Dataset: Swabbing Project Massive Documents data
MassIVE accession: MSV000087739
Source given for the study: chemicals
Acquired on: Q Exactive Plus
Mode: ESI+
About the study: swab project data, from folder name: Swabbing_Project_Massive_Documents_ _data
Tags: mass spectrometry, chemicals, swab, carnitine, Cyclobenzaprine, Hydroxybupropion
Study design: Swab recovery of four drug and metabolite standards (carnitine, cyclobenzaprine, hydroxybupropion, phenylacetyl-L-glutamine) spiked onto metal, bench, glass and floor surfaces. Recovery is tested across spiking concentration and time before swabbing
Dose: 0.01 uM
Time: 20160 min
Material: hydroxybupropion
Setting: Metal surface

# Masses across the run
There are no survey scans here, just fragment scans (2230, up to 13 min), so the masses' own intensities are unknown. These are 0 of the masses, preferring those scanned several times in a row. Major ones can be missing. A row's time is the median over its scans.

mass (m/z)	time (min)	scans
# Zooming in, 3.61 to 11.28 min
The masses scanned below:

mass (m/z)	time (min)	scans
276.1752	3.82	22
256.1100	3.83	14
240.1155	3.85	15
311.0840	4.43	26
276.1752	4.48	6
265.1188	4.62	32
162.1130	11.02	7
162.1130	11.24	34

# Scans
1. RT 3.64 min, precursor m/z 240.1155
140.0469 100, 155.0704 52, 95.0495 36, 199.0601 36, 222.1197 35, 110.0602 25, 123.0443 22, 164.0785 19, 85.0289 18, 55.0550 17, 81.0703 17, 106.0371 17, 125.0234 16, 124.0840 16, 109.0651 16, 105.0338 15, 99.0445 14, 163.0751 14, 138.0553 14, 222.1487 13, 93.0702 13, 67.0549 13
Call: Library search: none. No confident formula. Fragments with one fitting formula: 93.0702 C7H9+, 81.0703 C6H9+, 67.0549 C5H7+, 55.0550 C4H7+.

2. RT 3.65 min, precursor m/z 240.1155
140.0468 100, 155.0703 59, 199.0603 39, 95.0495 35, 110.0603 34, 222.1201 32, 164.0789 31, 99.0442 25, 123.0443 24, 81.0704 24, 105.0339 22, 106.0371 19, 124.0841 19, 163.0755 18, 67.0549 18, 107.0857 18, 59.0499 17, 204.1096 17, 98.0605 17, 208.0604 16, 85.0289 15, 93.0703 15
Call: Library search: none. No confident formula. Fragments with one fitting formula: 107.0857 C8H11+, 93.0703 C7H9+, 81.0704 C6H9+, 67.0549 C5H7+, 59.0499 C3H7O+.

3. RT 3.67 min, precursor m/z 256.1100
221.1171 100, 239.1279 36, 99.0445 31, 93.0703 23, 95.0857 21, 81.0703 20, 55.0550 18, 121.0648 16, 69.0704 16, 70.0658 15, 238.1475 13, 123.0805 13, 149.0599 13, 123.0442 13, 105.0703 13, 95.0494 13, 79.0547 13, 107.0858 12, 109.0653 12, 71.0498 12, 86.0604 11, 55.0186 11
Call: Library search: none. No confident formula. Fragments with one fitting formula: 107.0858 C8H11+, 105.0703 C8H9+, 95.0857 C7H11+, 93.0703 C7H9+, 86.0604 C4H8NO+, 81.0703 C6H9+, 79.0547 C6H7+, 71.0498 C4H7O+, 70.0658 C4H8N+, 69.0704 C5H9+, 55.0550 C4H7+, 55.0186 C3H3O+. Often a marker: 70.0658 (proline immonium); isomers are possible.

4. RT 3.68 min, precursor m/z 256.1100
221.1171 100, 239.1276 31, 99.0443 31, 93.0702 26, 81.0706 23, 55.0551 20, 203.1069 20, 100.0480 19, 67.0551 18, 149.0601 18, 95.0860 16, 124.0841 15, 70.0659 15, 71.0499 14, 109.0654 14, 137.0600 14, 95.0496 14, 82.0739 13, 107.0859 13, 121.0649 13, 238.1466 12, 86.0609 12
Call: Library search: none. No confident formula. Fragments with one fitting formula: 109.0654 C7H9O+, 107.0859 C8H11+, 95.0860 C7H11+, 93.0702 C7H9+, 86.0609 C4H8NO+, 81.0706 C6H9+, 71.0499 C4H7O+, 70.0659 C4H8N+, 67.0551 C5H7+, 55.0551 C4H7+.

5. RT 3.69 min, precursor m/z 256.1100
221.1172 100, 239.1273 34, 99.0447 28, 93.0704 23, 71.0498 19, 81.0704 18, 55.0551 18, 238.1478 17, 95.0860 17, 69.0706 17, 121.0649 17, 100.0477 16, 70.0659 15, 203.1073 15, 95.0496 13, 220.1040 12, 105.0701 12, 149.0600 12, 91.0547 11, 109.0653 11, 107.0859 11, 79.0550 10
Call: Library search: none. No confident formula. Fragments with one fitting formula: 107.0859 C8H11+, 105.0701 C8H9+, 99.0447 C5H7O2+, 95.0860 C7H11+, 93.0704 C7H9+, 91.0547 C7H7+, 81.0704 C6H9+, 79.0550 C6H7+, 71.0498 C4H7O+, 70.0659 C4H8N+, 69.0706 C5H9+, 55.0551 C4H7+. Often a marker: 70.0659 (proline immonium); isomers are possible.

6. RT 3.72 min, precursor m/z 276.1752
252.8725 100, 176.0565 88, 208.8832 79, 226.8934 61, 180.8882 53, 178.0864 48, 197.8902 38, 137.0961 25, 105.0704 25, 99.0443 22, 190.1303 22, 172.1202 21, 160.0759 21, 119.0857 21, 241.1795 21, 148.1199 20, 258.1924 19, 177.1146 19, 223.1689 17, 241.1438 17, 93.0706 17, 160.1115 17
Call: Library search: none. No confident formula. Fragments with one fitting formula: 119.0857 C9H11+, 105.0704 C8H9+, 93.0706 C7H9+.

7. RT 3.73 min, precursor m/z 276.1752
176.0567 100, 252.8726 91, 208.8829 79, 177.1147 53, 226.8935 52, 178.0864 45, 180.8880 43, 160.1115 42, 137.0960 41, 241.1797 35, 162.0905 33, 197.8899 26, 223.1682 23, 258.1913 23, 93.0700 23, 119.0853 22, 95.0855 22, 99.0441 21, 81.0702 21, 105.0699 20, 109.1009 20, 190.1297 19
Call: Best ion formula, uncertain: C20H22N+. This spectrum alone may not be enough to confirm it. Some main peaks are unassigned, so the spectrum may be mixed.

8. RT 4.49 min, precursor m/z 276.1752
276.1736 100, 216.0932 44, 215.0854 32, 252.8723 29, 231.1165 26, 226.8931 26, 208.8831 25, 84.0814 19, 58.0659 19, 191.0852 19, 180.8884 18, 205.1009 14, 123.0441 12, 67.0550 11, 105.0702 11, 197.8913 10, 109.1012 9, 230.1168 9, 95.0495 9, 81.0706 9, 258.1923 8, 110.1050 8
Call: Tentatively cyclobenzaprine, CN(C)CCC=C1c2ccccc2C=Cc2ccccc21 (C20H21N, [M+H]+).

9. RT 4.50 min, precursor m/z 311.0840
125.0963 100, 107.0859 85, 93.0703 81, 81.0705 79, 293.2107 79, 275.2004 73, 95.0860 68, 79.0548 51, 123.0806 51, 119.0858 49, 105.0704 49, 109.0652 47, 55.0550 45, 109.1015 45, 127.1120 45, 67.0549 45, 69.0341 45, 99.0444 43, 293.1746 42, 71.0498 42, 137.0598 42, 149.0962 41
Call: Best ion formula, uncertain: C12H15N4O4S+. This scan alone may not settle the call. Estimated probability 0.52.
Assigned peaks:
- 55.0550 C4H7+
- 67.0549 C5H7+
- 69.0341 C4H5O+
- 71.0498 C4H7O+
- 79.0548 C6H7+
- 81.0705 C6H9+
- 93.0703 C7H9+
- 95.0860 C7H11+
- 99.0444 C5H7O2+
- 105.0704 C8H9+
- 107.0859 C8H11+
- 109.0652 C7H9O+
- 109.1015 C8H13+
- 119.0858 C9H11+
- 123.0806 C8H11O+
- 125.0963 C8H13O+
- 137.0598 C8H9O2+
- 149.0962 C10H13O+
Structure candidates for C12H14N4O4S [M+H]+, most likely first:
- 0.17 Sulfadimethoxine, COc1cc(NS(=O)(=O)c2ccc(N)cc2)nc(OC)n1
- 0.05 Sulfadoxine, COc1ncnc(NS(=O)(=O)c2ccc(N)cc2)c1OC
- 0.78 not listed

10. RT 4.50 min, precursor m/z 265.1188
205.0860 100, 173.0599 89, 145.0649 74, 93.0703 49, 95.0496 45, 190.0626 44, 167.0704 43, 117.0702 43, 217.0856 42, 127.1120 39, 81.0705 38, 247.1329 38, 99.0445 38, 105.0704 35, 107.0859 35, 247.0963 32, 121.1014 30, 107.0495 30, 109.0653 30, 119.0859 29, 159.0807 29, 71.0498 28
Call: Best ion formula, uncertain: C13H17N2O4+. Estimated probability 0.60.
Assigned peaks:
- 71.0498 C4H7O+
- 81.0705 C6H9+
- 93.0703 C7H9+
- 95.0496 C6H7O+
- 99.0445 C5H7O2+
- 105.0704 C8H9+
- 107.0495 C7H7O+
- 107.0859 C8H11+
- 109.0653 C7H9O+
- 117.0702 C9H9+
- 119.0859 C9H11+
- 121.1014 C9H13+
- 145.0649 C10H9O+
- 159.0807 C11H11O+
- 167.0704 C9H11O3+ (loss of C4H6N2O)
- 173.0599 C11H9O2+ (loss of C2H8N2O2)
- 190.0626 C11H10O3+•
- 205.0860 C12H13O3+ (loss of CH4N2O)

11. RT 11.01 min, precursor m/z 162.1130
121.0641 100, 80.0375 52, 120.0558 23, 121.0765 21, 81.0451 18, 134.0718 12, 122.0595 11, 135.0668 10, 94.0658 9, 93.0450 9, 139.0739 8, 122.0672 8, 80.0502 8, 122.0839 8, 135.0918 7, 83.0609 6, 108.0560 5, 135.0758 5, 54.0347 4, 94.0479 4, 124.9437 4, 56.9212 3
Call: Composition C7H16NO3+; not identified further. This scan alone may not settle the call. Some main peaks are unassigned, so the spectrum may be mixed.

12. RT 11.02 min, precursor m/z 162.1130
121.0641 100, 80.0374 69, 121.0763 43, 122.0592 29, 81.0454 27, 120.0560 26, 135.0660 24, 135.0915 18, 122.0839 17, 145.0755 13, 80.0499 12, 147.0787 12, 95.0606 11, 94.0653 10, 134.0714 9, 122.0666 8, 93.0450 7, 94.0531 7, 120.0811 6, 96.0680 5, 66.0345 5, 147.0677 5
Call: Composition C7H16NO3+; not identified further. This scan alone may not settle the call. Some main peaks are unassigned, so the spectrum may be mixed.

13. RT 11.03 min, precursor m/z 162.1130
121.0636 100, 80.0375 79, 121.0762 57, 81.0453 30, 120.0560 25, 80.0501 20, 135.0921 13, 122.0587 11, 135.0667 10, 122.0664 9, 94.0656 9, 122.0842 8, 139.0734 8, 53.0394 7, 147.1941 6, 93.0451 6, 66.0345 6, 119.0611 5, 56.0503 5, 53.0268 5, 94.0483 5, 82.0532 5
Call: Composition C7H16NO3+; not identified further. This scan alone may not settle the call. Some main peaks are unassigned, so the spectrum may be mixed.

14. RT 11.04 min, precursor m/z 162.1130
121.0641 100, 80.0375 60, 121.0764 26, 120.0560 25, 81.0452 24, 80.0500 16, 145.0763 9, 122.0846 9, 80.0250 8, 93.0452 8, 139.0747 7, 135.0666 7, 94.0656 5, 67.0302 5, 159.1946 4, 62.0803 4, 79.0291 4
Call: Composition C7H16NO3+; not identified further. This scan alone may not settle the call. Some main peaks are unassigned, so the spectrum may be mixed.

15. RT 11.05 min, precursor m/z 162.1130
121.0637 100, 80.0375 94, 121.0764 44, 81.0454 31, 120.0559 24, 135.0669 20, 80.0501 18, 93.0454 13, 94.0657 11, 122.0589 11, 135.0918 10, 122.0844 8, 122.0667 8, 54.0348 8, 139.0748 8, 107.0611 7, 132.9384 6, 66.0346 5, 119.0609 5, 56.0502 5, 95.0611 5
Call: Composition C7H16NO3+; not identified further. This scan alone may not settle the call. Some main peaks are unassigned, so the spectrum may be mixed.

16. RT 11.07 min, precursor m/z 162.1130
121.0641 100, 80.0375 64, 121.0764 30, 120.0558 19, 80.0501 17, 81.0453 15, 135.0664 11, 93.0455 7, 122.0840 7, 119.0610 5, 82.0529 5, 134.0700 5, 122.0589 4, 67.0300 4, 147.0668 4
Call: Composition C7H16NO3+; not identified further. This scan alone may not settle the call. Some main peaks are unassigned, so the spectrum may be mixed.

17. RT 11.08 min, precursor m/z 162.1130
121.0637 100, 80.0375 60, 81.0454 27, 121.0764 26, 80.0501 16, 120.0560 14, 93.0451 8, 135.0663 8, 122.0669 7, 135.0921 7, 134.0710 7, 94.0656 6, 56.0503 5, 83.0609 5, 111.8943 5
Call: Composition C7H16NO3+; not identified further. This scan alone may not settle the call. Some main peaks are unassigned, so the spectrum may be mixed.

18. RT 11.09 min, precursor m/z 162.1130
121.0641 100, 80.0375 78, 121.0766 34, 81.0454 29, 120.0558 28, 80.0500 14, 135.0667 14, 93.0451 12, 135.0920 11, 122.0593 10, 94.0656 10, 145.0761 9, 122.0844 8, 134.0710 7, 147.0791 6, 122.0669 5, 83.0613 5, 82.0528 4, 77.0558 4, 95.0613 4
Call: Composition C7H16NO3+; not identified further. This scan alone may not settle the call. Some main peaks are unassigned, so the spectrum may be mixed.

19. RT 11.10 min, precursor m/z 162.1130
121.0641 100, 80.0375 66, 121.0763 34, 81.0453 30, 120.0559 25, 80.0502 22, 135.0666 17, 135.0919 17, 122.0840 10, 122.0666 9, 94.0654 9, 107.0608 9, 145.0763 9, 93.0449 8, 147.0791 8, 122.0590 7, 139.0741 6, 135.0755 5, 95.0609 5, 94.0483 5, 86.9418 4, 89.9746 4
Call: Composition C7H16NO3+; not identified further. This scan alone may not settle the call. Some main peaks are unassigned, so the spectrum may be mixed.

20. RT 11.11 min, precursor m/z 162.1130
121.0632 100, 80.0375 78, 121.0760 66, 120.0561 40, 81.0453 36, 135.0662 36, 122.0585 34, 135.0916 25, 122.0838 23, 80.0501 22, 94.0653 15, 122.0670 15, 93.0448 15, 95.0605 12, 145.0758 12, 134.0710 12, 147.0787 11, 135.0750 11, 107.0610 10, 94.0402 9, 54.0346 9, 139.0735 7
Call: Composition C7H16NO3+; not identified further. This scan alone may not settle the call. Some main peaks are unassigned, so the spectrum may be mixed.

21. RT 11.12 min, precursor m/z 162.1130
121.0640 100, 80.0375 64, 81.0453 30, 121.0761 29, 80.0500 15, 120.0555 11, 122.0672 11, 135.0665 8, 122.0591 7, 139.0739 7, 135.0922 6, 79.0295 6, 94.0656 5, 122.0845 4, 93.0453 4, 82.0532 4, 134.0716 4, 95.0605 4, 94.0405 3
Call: Composition C7H16NO3+; not identified further. This scan alone may not settle the call. Some main peaks are unassigned, so the spectrum may be mixed.

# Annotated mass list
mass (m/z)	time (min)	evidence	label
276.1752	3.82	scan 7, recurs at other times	tentatively C20H22N+ (the spectrum may be mixed) (perhaps background, or a peak's tail)
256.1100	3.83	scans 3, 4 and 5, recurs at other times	no label (perhaps background, or a peak's tail)
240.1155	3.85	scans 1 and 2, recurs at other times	no label (perhaps background, or a peak's tail)
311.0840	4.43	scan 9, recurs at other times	tentatively C12H15N4O4S+ (perhaps background, or a peak's tail)
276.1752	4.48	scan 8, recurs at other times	tentatively cyclobenzaprine, C20H21N [M+H]+ (perhaps background, or a peak's tail)
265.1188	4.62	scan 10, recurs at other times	tentatively C13H17N2O4+ (perhaps background, or a peak's tail)
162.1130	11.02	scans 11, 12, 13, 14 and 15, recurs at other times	probably C7H16NO3+ (the spectrum may be mixed) (perhaps background, or a peak's tail)
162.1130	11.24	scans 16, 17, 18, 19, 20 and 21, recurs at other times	probably C7H16NO3+ (the spectrum may be mixed) (perhaps background, or a peak's tail)